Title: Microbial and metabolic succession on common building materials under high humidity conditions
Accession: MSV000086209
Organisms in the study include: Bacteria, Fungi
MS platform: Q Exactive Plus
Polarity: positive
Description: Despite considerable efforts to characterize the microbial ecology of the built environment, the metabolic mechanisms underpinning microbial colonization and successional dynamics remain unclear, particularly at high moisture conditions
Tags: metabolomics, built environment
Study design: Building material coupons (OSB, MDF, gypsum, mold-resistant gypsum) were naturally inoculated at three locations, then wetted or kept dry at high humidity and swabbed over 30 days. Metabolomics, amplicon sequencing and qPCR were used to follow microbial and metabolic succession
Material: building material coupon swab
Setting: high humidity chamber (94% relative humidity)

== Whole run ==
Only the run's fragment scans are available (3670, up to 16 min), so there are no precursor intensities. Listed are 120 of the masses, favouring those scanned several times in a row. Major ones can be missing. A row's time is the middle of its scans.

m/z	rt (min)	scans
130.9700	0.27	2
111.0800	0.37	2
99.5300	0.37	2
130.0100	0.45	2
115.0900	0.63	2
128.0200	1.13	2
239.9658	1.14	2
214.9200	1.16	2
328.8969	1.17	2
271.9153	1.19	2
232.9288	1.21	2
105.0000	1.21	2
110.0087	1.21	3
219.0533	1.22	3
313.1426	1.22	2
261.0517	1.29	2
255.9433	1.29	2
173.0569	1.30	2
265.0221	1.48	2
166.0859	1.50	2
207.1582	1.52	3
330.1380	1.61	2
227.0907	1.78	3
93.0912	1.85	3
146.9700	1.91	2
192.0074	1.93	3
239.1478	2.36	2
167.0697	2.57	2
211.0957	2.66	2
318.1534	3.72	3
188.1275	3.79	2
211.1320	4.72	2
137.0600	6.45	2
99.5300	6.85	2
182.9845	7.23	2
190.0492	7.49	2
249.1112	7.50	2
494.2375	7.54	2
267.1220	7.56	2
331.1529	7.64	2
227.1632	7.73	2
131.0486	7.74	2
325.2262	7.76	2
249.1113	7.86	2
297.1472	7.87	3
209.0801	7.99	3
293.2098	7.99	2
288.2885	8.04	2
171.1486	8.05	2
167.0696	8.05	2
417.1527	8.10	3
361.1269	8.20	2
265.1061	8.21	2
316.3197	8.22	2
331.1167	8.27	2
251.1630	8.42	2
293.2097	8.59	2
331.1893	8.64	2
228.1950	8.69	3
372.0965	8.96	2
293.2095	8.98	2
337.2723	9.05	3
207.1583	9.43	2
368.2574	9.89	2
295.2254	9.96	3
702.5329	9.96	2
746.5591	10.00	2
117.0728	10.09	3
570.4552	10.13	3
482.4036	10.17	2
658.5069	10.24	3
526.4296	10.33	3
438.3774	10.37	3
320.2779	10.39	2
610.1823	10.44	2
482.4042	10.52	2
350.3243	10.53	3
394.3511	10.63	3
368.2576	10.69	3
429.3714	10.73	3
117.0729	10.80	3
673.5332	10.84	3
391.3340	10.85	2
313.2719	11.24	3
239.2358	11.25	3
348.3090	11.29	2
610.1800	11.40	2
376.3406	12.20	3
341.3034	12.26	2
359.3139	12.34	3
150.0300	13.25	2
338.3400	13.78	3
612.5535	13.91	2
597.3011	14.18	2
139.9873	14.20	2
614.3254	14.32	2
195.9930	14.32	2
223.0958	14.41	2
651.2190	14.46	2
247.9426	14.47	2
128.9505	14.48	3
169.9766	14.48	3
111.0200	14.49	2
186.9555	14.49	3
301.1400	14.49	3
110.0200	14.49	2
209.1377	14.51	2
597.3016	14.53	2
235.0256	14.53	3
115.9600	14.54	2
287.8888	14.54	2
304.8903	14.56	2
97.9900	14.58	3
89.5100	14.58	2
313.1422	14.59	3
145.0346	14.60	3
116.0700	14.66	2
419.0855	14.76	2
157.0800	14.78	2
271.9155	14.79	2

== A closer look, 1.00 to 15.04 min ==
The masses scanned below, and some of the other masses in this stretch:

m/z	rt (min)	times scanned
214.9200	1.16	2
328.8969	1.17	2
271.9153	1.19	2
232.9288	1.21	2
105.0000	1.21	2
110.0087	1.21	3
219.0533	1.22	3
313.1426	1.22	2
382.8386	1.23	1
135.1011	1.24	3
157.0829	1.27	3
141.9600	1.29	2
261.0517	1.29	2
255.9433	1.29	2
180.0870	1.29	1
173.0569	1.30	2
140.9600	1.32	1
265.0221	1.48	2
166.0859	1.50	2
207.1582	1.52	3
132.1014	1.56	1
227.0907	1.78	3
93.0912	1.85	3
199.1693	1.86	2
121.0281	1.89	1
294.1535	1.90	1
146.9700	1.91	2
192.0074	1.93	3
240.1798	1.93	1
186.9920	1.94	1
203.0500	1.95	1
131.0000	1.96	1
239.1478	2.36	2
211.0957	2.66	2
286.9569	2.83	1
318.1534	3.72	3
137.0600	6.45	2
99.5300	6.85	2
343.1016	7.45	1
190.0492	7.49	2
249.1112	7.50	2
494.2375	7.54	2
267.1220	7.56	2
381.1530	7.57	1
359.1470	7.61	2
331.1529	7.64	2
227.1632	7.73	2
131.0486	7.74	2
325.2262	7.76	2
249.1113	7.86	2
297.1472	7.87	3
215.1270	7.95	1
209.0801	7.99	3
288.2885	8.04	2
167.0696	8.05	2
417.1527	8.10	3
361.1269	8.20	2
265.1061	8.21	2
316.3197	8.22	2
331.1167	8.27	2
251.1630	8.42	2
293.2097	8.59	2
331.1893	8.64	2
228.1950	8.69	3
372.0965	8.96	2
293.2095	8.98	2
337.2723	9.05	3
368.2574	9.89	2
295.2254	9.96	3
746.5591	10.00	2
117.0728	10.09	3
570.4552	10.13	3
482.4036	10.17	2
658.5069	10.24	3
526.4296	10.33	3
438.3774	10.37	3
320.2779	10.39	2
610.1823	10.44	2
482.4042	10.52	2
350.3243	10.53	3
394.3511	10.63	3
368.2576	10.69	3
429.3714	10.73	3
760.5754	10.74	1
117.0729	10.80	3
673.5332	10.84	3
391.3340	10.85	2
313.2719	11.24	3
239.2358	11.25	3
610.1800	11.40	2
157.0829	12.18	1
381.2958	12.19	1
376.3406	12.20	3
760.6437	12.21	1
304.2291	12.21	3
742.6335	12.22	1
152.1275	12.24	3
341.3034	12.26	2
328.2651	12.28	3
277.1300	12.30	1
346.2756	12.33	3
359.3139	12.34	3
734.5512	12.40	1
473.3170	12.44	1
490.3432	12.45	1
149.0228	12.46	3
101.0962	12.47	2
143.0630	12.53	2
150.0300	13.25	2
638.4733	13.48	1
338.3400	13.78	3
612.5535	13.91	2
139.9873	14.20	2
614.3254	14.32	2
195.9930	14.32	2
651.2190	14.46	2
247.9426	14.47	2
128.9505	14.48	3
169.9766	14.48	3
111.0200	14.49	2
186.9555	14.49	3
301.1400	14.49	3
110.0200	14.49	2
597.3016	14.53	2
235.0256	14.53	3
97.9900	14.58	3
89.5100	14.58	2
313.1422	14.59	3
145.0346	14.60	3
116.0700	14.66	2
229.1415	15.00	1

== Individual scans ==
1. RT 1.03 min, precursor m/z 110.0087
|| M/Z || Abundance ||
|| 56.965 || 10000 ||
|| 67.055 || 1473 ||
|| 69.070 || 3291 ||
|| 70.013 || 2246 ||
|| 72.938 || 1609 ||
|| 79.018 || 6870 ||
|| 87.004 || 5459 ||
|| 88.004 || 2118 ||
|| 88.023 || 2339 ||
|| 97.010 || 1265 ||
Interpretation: No formula scored well. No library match.

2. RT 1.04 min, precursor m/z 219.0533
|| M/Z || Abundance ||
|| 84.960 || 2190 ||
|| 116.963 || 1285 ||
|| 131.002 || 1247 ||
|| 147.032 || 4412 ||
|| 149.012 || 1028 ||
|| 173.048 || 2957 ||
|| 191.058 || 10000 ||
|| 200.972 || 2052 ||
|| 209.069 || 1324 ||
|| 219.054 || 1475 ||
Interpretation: Reads as calcium adduct ion (CaC8H14NO2Na+).

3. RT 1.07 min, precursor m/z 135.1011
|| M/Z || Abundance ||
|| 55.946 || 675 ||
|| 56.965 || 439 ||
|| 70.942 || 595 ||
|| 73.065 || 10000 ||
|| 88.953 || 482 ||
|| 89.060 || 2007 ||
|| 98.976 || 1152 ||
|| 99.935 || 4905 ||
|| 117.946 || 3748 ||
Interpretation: [M+H]+ of C6H14O3, probably 2-(2-Ethoxyethoxy)ethanol, CCOCCOCCO. Likely class: Organooxygen compounds.
Assigned peaks: 89.060 C4H9O2+ | 73.065 C4H9O+
Structure candidates for C6H14O3 [M+H]+, most likely first: 79% 2-(2-Ethoxyethoxy)ethanol, CCOCCOCCO | 21% something else

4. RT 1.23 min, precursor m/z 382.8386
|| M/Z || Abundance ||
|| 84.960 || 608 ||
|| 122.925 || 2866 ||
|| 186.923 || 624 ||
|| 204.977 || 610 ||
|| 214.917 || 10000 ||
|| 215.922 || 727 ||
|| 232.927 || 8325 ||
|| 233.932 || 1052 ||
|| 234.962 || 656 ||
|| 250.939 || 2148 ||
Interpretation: Likely inorganic or metal-containing ion.

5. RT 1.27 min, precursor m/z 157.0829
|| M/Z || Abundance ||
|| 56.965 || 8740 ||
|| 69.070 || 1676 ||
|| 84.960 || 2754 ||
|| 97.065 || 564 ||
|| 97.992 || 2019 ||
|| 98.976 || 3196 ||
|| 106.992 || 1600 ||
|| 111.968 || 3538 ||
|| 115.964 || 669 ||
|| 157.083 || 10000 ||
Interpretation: Ion formula probably C6H14NaO3+. A better scan would help confirm this. Much of the strong signal is not assigned to this ion.

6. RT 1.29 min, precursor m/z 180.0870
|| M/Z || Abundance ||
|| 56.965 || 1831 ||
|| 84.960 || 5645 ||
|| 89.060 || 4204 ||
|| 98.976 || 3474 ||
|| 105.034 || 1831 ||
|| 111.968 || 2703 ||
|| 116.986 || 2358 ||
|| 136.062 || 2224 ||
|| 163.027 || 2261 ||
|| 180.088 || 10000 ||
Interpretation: Ion formula probably C6H14NO5+. A better scan would help confirm this. Much of the strong signal is not assigned to this ion.

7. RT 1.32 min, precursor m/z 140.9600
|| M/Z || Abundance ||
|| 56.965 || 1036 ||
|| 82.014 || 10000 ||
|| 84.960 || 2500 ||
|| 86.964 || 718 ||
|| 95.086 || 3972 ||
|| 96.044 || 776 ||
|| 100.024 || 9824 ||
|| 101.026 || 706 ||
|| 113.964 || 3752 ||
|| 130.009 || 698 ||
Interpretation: No formula scored well. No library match.

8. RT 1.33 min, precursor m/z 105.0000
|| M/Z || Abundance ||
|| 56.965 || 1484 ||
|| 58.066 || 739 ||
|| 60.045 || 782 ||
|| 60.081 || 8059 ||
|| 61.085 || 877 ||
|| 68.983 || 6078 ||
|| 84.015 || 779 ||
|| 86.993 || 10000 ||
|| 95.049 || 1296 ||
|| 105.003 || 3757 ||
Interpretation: No formula scored well. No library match.

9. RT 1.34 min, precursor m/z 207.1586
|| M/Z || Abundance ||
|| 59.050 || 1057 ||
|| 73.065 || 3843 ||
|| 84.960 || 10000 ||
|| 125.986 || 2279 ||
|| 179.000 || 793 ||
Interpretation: Likely formula C10H22O4 ([M+H]+, ion C10H23O4+). Much of the strong signal is not assigned to this ion.

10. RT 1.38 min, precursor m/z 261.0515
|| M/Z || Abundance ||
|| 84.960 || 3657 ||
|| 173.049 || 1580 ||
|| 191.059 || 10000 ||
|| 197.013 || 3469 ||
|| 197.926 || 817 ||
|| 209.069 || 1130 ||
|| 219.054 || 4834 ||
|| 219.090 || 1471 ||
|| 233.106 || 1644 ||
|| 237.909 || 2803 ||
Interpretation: Likely inorganic or metal-containing ion. A better scan would help confirm this.

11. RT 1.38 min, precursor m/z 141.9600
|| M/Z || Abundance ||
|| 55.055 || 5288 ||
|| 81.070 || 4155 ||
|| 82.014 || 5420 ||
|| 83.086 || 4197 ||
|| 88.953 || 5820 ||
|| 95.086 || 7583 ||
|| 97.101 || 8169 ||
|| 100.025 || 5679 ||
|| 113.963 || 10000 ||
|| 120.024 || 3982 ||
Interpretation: No formula scored well. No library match.

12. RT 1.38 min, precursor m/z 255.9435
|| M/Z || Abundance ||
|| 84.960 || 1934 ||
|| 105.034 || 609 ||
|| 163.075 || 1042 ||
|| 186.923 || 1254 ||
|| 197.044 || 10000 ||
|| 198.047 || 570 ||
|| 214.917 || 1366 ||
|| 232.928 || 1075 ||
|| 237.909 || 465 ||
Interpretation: Likely inorganic or metal-containing ion. A better scan would help confirm this.

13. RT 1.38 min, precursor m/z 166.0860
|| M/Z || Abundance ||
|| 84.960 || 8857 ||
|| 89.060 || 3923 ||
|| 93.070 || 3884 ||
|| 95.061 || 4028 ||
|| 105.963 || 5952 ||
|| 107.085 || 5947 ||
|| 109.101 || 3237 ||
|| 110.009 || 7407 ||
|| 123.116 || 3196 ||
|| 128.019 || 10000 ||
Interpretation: Ion formula probably C9H12NO2+. Much of the strong signal is not assigned to this ion.

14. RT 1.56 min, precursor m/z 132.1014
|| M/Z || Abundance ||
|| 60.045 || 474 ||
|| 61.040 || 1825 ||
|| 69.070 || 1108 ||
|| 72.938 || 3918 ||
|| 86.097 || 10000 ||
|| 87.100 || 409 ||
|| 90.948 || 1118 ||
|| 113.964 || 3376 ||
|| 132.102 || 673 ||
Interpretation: Likely formula C6H13NO2 ([M+H]+, ion C6H14NO2+). Likely class: Carboxylic acids and derivatives.
Assigned peaks: 132.102 precursor | 86.097 C5H12N+ | 69.070 C5H9+ | 60.045 C2H6NO+
Structure candidates for C6H13NO2 [M+H]+, most likely first: 25% Leucine, CC(C)CC(N)C(=O)O | 11% Isoleucine, CCC(C)C(N)C(=O)O | 3% Norleucine, CCCCC(N)C(=O)O | 61% something else

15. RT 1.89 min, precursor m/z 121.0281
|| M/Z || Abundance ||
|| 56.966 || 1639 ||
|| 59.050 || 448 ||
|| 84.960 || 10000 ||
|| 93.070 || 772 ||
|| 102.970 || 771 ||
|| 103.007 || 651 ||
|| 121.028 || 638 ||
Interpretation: Reads as calcium adduct ion (CaCH9N2O2+).

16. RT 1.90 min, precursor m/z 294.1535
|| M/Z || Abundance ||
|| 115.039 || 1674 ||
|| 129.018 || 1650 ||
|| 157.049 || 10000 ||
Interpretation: [M+NH4]+ of C12H20O7, probably Triethyl citrate, CCOC(=O)CC(O)(CC(=O)OCC)C(=O)OCC. Likely class: Carboxylic acids and derivatives.
Assigned peaks: 157.049 C7H9O4+ | 129.018 C5H5O4+ | 115.039 C5H7O3+
Structure candidates for C12H20O7 [M+NH4]+, most likely first: 87% Triethyl citrate, CCOC(=O)CC(O)(CC(=O)OCC)C(=O)OCC | 13% something else

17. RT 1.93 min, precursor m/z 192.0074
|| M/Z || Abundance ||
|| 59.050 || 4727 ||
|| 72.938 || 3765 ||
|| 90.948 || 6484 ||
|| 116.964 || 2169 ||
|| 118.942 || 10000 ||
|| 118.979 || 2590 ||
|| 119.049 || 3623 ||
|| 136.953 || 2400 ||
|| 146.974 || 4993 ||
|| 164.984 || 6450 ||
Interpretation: Likely inorganic or metal-containing ion.

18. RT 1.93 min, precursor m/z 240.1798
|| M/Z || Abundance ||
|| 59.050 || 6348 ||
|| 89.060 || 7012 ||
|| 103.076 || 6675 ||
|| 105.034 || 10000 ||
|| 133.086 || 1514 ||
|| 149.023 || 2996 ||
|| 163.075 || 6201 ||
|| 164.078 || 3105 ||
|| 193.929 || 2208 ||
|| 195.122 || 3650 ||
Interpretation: The ion is C10H26NO5+. Likely class: Organooxygen compounds.
Assigned peaks: 195.122 C8H19O5+ | 103.076 C5H11O2+ | 89.060 C4H9O2+ | 59.050 C3H7O+

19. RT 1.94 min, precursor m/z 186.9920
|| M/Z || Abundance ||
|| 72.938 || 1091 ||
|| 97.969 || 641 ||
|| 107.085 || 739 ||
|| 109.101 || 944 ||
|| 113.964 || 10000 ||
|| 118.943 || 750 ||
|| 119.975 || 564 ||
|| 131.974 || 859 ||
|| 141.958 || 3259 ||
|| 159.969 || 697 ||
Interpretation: Likely inorganic or metal-containing ion.

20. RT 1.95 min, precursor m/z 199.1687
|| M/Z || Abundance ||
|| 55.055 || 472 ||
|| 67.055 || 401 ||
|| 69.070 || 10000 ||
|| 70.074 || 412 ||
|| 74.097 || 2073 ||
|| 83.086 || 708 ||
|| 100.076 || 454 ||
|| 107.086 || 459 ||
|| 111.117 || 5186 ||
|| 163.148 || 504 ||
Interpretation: Likely formula C12H22O2 ([M+H]+, ion C12H23O2+).
Assigned peaks: 163.148 C12H19+ | 111.117 C8H15+ | 107.086 C8H11+ | 83.086 C6H11+ | 69.070 C5H9+ | 67.055 C5H7+ | 55.055 C4H7+

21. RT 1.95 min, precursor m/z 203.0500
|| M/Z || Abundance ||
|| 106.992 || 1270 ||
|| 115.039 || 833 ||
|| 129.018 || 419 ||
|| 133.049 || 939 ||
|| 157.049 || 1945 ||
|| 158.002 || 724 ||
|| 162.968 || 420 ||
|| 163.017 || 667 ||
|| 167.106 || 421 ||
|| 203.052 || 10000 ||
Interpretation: Fragments with one fitting formula: 115.039 C5H7O3+. No formula scored well. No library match.

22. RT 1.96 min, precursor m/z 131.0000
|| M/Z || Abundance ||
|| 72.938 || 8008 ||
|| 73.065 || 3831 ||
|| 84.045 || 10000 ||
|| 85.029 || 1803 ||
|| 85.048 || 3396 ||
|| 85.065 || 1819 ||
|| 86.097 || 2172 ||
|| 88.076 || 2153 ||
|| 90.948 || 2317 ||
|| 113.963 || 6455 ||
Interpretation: No formula scored well. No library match.

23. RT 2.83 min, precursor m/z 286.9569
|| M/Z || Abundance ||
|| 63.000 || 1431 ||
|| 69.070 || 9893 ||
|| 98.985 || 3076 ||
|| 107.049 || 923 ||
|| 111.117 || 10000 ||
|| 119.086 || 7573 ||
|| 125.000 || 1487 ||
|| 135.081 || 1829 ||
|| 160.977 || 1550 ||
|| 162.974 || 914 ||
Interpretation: Fragments with one fitting formula: 69.070 C5H9+. No formula scored well. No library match.

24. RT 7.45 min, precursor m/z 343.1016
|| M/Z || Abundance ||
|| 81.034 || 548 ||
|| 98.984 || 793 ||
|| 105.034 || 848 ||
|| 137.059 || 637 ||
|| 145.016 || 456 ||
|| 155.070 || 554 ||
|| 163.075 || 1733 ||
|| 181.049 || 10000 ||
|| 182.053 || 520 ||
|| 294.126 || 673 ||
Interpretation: Tentatively COc1cc(C(=O)OCC2OC(O)C(O)C(O)C2O)cc(OC)c1O or a related isomer (C15H20O10, [M+H-H2O]+).
Assigned peaks: 181.049 C9H9O4+ | 163.075 C10H11O2+ | 155.070 C8H11O3+ | 137.059 C8H9O2+ | 105.034 C7H5O+ | 81.034 C5H5O+

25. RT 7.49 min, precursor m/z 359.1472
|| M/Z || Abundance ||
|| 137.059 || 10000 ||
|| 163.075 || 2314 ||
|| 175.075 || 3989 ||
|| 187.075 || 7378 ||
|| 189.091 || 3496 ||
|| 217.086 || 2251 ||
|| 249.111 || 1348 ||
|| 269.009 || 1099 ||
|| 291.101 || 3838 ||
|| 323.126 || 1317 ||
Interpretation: Tentatively pinoresinol, COc1cc(C2OCC3C(c4ccc(O)c(OC)c4)OCC23)ccc1O or a related isomer (C20H22O6, [M+H]+).
Assigned peaks: 323.126 C20H19O4+ | 291.101 C19H15O3+ | 249.111 C14H17O4+ | 217.086 C13H13O3+ | 189.091 C12H13O2+ | 187.075 C12H11O2+ | 175.075 C11H11O2+ | 163.075 C10H11O2+ | 137.059 C8H9O2+
Structure candidates for C20H22O6 [M+H]+, most likely first: 28% pinoresinol, COc1cc(C2OCC3C(c4ccc(O)c(OC)c4)OCC23)ccc1O | 8% COc1cc(C2c3cc(O)c(OC)cc3CC3C(O)OCC23)ccc1O | 4% COc1ccc(C2OCC3C(c4ccc(OC)c(O)c4)OCC23)cc1O | 4% COc1ccc(C2OCC3C(c4ccc(O)c(OC)c4)OCC23)cc1O | 56% something else

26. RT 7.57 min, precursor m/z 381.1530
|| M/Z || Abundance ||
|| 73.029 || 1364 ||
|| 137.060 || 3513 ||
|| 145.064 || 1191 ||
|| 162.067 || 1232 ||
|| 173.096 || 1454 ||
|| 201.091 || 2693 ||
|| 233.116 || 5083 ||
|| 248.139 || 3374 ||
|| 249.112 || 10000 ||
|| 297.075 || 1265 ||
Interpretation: Precursor loses C5H8O4 to 249.112, C6H12O6 to 201.091. Fragments with one fitting formula: 137.060 C8H9O2+, 73.029 C3H5O2+. No formula scored well. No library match.

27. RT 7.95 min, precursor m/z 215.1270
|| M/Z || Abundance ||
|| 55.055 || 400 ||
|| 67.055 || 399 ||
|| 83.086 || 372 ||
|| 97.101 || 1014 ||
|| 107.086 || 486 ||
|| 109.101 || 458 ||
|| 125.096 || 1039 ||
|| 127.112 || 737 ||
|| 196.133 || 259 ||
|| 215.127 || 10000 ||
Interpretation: The ion is C11H19O4+.
Assigned peaks: 215.127 precursor | 127.112 C8H15O+ | 125.096 C8H13O+ | 109.101 C8H13+ | 107.086 C8H11+ | 97.101 C7H13+ | 83.086 C6H11+ | 67.055 C5H7+ | 55.055 C4H7+

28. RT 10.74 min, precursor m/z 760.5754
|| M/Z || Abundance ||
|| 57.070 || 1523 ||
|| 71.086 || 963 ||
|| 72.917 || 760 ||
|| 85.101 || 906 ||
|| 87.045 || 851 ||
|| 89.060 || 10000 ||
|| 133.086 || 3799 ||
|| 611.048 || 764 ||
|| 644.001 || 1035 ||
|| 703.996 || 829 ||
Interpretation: Tentatively CCCCCCCCCCCCCCOCCOCCOCCOCCOCCOCCOCCOCCOCCOCCOCCOCCO or a related isomer (C38H78O13, [M+NH4]+). Likely class: Organooxygen compounds.
Assigned peaks: 133.086 C6H13O3+ | 89.060 C4H9O2+ | 87.045 C4H7O2+ | 85.101 C6H13+ | 71.086 C5H11+ | 57.070 C4H9+

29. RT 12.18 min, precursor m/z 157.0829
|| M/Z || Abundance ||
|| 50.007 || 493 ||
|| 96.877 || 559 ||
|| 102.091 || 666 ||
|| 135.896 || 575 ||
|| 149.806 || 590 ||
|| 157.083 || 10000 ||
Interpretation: The ion is C6H14NaO3+. Another ion of the same compound would help confirm this.

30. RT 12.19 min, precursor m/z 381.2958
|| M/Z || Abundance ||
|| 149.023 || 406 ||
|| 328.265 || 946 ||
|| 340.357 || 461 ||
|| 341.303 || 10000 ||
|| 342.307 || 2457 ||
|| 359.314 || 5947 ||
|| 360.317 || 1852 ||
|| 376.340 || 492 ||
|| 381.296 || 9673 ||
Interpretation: The ion is C21H42NaO4+. Another ion of the same compound would help confirm this.

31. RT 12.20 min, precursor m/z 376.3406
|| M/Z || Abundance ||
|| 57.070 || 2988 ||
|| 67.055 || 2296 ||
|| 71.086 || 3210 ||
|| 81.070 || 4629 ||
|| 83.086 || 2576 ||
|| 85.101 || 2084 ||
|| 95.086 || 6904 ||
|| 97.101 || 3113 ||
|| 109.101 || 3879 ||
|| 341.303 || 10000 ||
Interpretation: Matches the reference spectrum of MG 18:0: C21H42O4, ion [M+NH4]+. The spectrum gives chain length, not branching or attachment site. (monoacylglycerol).
Assigned peaks: 341.303 C21H41O3+ | 109.101 C8H13+ | 97.101 C7H13+ | 95.086 C7H11+ | 85.101 C6H13+ | 83.086 C6H11+ | 81.070 C6H9+ | 71.086 C5H11+

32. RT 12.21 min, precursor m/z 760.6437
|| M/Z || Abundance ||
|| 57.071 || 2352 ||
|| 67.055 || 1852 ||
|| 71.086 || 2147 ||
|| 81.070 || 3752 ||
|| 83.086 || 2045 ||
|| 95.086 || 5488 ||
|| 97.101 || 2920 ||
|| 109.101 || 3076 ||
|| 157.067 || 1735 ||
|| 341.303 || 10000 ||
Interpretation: Fragments with one fitting formula: 109.101 C8H13+, 97.101 C7H13+, 95.086 C7H11+, 83.086 C6H11+, 81.070 C6H9+, 71.086 C5H11+, 67.055 C5H7+, 57.071 C4H9+. No formula scored well. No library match.

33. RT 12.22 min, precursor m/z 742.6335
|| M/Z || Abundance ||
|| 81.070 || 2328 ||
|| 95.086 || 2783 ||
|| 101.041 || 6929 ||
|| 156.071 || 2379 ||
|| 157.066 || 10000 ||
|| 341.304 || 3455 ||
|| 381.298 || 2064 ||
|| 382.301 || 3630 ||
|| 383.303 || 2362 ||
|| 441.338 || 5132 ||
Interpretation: Fragments with one fitting formula: 95.086 C7H11+, 81.070 C6H9+. No formula scored well. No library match.

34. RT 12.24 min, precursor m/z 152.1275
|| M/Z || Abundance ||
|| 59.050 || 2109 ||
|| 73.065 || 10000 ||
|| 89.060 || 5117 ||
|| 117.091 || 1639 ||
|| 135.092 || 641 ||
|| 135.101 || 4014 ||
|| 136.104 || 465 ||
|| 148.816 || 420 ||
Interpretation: [M+NH4]+ of C6H14O3, probably 2-(2-Ethoxyethoxy)ethanol, CCOCCOCCO. Likely class: Organooxygen compounds.
Assigned peaks: 135.101 C6H15O3+ | 117.091 C6H13O2+ | 89.060 C4H9O2+ | 73.065 C4H9O+ | 59.050 C3H7O+
Structure candidates for C6H14O3 [M+NH4]+, most likely first: 81% 2-(2-Ethoxyethoxy)ethanol, CCOCCOCCO | 19% something else

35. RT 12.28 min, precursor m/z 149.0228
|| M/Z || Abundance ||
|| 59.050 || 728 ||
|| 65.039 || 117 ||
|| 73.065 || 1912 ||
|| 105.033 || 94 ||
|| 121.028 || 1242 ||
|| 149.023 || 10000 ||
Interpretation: The ion is C8H5O3+.

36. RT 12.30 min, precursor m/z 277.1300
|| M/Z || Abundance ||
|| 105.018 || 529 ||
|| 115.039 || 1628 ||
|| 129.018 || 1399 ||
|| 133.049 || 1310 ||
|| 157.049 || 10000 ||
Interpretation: Fragments with one fitting formula: 115.039 C5H7O3+, 105.018 C3H5O4+. No formula scored well. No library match.

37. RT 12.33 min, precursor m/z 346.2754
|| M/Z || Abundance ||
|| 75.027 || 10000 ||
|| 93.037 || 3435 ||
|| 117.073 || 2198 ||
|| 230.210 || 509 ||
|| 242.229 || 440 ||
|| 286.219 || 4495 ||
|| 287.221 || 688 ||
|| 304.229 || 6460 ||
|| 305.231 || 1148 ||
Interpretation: Precursor loses C3H6 to 304.229. Candidate ion formulas, none certain: C19H40NO2S+ 0.11. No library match.

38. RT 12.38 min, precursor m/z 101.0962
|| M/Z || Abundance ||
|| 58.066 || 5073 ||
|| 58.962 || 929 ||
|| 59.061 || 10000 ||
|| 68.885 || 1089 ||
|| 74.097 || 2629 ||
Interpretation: Fragments with one fitting formula: 59.061 C2H7N2+, 58.066 C3H8N+. No formula scored well. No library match.

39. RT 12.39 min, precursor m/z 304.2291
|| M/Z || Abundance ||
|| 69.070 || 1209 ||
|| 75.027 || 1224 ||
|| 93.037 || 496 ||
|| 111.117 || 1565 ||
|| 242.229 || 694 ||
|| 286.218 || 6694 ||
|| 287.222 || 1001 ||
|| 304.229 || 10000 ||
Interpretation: Precursor loses H2O to 286.218. Candidate ion formulas, none certain: C16H34NO2S+ 0.57. If right, neutral C16H33NO2S, [M+H]+. If C16H34NO2S+: assigned ions: 286.218 C16H32NOS+, 111.117 C8H15+, 93.037 C3H9OS+, 75.027 C3H7S+, 69.070 C5H9+. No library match.

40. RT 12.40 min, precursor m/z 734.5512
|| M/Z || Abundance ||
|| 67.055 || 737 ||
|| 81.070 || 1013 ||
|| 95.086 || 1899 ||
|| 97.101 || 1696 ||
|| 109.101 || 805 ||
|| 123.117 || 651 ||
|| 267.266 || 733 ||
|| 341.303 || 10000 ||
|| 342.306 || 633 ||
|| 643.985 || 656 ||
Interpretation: Fragments with one fitting formula: 123.117 C9H15+, 109.101 C8H13+, 97.101 C7H13+, 95.086 C7H11+, 81.070 C6H9+, 67.055 C5H7+. No formula scored well. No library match.

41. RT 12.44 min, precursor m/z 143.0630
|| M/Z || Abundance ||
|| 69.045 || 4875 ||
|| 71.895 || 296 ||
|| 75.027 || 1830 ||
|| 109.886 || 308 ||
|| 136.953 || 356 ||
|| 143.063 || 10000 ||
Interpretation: Likely formula C6H10N2S ([M+H]+, ion C6H11N2S+).
Assigned peaks: 143.063 precursor | 75.027 C3H7S+ | 69.045 C3H5N2+

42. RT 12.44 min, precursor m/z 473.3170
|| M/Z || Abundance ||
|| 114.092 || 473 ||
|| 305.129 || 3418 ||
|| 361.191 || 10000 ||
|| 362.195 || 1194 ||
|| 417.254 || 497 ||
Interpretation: Likely formula C29H45O3P ([M+H]+, ion C29H46O3P+). Likely class: Benzene and substituted derivatives.
Assigned peaks: 417.254 C25H38O3P+ | 361.191 C21H30O3P+ | 305.129 C17H22O3P+

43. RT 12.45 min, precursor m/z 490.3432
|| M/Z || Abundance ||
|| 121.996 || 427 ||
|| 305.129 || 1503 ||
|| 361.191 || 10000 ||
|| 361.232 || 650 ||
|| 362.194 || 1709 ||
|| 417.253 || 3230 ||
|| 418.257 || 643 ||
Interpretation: Appears at about the same time as scan 42, and together they fit one molecule, C29H45O3P, as [M+H]+ there and [M+NH4]+ here. So this ion is probably C29H49NO3P+.
Assigned peaks: 417.253 C25H38O3P+ | 361.191 C21H30O3P+ | 305.129 C17H22O3P+
Structure candidates for C29H45O3P [M+NH4]+, most likely first: 24% CC(C)(C)c1ccc(OP(C)(=O)Oc2ccc(C(C)(C)C)cc2C(C)(C)C)c(C(C)(C)C)c1 | 7% bis(2,4-ditert-butylphenyl) methyl phosphite, COP(Oc1ccc(C(C)(C)C)cc1C(C)(C)C)Oc1ccc(C(C)(C)C)cc1C(C)(C)C | 69% something else

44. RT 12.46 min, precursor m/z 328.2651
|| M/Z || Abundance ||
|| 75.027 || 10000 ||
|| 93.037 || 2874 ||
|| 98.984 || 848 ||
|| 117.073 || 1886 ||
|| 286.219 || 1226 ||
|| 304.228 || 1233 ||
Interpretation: Precursor loses C3H6 to 286.219. Candidate ion formulas, none certain: C19H38NOS+ 0.32. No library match.

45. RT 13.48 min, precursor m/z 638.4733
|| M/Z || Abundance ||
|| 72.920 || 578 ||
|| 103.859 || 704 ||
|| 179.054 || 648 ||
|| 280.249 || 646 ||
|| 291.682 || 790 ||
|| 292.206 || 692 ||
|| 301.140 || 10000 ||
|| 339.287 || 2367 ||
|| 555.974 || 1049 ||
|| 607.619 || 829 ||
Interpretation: Ion formula probably C33H69NO8P+.
Assigned peaks: 339.287 C21H39O3+ | 301.140 C11H26O7P+ | 292.206 C21H26N+

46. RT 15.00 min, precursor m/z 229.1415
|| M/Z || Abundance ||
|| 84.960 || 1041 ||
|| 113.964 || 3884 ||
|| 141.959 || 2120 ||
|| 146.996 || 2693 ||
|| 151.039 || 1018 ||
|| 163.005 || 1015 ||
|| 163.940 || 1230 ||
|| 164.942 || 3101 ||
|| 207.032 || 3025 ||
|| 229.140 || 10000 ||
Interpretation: No formula scored well. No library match.

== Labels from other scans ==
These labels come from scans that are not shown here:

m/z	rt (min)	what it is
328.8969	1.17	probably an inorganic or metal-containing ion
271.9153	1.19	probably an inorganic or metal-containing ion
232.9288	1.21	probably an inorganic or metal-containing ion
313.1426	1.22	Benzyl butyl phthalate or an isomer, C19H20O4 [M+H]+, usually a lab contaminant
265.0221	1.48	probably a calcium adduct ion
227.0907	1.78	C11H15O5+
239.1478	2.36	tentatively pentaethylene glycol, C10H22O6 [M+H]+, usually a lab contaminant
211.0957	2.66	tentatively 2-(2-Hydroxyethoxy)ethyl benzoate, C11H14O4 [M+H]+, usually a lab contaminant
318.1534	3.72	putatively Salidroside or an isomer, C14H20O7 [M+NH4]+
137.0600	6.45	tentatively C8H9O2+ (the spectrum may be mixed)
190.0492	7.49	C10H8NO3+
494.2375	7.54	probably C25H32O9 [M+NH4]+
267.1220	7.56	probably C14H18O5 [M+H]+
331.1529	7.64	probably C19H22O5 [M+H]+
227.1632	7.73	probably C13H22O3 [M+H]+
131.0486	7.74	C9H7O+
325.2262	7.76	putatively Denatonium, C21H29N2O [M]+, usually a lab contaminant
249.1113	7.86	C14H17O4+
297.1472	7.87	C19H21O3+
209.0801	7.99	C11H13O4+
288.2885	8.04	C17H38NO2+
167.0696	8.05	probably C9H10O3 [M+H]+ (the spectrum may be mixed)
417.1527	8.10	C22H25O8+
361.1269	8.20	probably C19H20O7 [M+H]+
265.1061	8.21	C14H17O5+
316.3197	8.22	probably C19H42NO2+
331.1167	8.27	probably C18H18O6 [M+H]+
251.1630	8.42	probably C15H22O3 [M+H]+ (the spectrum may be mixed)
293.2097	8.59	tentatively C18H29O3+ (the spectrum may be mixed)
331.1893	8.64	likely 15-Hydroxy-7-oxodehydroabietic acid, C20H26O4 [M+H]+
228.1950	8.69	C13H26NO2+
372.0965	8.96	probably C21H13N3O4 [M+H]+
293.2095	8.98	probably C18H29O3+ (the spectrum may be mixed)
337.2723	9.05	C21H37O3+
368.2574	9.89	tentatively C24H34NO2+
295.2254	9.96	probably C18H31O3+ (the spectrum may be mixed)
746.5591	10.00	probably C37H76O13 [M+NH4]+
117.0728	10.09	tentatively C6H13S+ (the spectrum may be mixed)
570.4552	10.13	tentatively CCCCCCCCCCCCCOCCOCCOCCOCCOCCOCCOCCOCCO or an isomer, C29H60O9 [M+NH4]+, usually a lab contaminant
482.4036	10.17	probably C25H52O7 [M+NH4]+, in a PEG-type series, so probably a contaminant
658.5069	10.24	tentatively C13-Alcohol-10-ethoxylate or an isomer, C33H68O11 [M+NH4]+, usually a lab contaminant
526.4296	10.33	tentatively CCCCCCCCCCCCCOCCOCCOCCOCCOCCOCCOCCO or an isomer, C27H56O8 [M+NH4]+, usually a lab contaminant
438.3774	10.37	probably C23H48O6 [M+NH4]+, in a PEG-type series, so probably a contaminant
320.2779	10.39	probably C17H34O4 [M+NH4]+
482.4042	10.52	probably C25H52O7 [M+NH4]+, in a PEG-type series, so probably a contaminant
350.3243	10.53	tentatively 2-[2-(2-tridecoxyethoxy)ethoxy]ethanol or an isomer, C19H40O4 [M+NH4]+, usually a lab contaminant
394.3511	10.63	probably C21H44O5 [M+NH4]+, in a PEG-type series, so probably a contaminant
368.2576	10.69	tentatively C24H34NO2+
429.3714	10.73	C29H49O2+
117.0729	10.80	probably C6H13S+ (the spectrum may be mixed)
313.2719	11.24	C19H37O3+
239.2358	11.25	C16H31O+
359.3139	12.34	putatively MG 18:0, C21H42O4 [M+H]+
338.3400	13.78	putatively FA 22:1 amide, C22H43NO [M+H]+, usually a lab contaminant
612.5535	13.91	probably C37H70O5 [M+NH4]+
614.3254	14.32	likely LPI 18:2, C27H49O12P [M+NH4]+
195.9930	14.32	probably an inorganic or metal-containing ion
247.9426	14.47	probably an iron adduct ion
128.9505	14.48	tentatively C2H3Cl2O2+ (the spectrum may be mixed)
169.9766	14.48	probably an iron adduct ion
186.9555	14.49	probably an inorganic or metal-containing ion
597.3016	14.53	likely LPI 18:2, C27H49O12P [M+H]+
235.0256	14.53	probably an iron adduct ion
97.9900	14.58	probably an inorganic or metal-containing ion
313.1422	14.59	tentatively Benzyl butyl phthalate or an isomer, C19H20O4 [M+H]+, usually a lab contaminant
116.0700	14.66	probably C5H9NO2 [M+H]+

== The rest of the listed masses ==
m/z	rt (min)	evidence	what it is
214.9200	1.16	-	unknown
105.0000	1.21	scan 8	unknown
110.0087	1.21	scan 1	unknown
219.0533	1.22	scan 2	probably a calcium adduct ion
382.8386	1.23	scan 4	probably an inorganic or metal-containing ion
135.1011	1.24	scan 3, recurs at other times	likely 2-(2-Ethoxyethoxy)ethanol, C6H14O3 [M+H]+, usually a lab contaminant (perhaps background, or a peak's tail)
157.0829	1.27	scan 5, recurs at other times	tentatively C6H14NaO3+ (the spectrum may be mixed) (perhaps background, or a peak's tail)
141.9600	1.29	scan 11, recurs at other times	unknown (perhaps background, or a peak's tail)
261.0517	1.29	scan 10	probably an inorganic or metal-containing ion
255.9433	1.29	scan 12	probably an inorganic or metal-containing ion
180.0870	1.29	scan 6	tentatively C6H14NO5+ (the spectrum may be mixed)
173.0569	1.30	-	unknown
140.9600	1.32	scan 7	unknown
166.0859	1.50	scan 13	tentatively C9H12NO2+ (the spectrum may be mixed)
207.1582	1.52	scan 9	probably C10H22O4 [M+H]+ (the spectrum may be mixed)
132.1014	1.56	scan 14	probably C6H13NO2 [M+H]+
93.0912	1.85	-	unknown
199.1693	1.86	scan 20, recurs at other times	probably C12H22O2 [M+H]+ (perhaps background, or a peak's tail)
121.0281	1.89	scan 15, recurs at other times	probably a calcium adduct ion (perhaps background, or a peak's tail)
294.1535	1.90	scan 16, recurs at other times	likely Triethyl citrate, C12H20O7 [M+NH4]+, usually a lab contaminant (perhaps background, or a peak's tail)
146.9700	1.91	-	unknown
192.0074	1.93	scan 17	probably an inorganic or metal-containing ion
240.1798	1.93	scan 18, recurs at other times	C10H26NO5+ (perhaps background, or a peak's tail)
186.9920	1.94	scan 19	probably an inorganic or metal-containing ion
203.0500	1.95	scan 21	unknown
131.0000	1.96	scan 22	unknown
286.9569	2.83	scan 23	unknown
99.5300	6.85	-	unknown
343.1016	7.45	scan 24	tentatively COc1cc(C(=O)OCC2OC(O)C(O)C(O)C2O)cc(OC)c1O or an isomer, C15H20O10 [M+H-H2O]+
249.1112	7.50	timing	probably [M+H-H2O]+ of the molecule that gives 267.1220 (C14H18O5)
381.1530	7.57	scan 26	unknown
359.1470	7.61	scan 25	tentatively pinoresinol or an isomer, C20H22O6 [M+H]+
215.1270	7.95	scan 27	C11H19O4+
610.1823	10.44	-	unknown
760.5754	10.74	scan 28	tentatively CCCCCCCCCCCCCCOCCOCCOCCOCCOCCOCCOCCOCCOCCOCCOCCOCCO or an isomer, C38H78O13 [M+NH4]+, usually a lab contaminant
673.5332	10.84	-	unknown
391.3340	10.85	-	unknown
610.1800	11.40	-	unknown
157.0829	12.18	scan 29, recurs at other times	probably C6H14NaO3+ (perhaps background, or a peak's tail)
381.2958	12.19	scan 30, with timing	probably [M+Na]+ of the molecule that gives 376.3406 (putatively MG 18:0)
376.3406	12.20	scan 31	putatively MG 18:0, C21H42O4 [M+NH4]+
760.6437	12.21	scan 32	unknown
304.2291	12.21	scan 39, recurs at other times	unknown (perhaps background, or a peak's tail)
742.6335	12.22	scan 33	unknown
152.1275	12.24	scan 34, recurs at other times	likely 2-(2-Ethoxyethoxy)ethanol, C6H14O3 [M+NH4]+, usually a lab contaminant (perhaps background, or a peak's tail)
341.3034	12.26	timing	probably [M+H-H2O]+ of the molecule that gives 376.3406 (putatively MG 18:0)
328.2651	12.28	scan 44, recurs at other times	unknown (perhaps background, or a peak's tail)
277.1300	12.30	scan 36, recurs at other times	unknown (perhaps background, or a peak's tail)
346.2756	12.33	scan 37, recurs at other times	unknown (perhaps background, or a peak's tail)
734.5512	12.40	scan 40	unknown
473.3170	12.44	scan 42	probably C29H45O3P [M+H]+
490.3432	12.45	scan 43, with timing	probably [M+NH4]+ of the molecule that gives 473.3170 (C29H45O3P)
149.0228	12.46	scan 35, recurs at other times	probably C8H5O3+ (perhaps background, or a peak's tail)
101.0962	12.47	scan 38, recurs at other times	unknown (perhaps background, or a peak's tail)
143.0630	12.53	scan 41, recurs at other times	probably C6H10N2S [M+H]+ (perhaps background, or a peak's tail)
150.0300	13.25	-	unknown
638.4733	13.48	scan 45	tentatively C33H69NO8P+
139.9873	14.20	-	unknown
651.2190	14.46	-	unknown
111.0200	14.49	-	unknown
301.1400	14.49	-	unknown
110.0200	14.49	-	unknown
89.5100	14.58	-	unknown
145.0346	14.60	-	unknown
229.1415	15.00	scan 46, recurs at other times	unknown (perhaps background, or a peak's tail)

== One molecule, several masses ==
- At 7.56 min, 2 masses probably come from one molecule, C14H18O5: 267.1220 [M+H]+ and 249.1112 [M+H-H2O]+.
- At 12.20 min, 3 masses probably come from one molecule, putatively MG 18:0 (C21H42O4): 376.3406 [M+NH4]+, 381.2958 [M+Na]+ and 341.3034 [M+H-H2O]+.
- At 12.44 min, 2 masses probably come from one molecule, C29H45O3P: 473.3170 [M+H]+ and 490.3432 [M+NH4]+.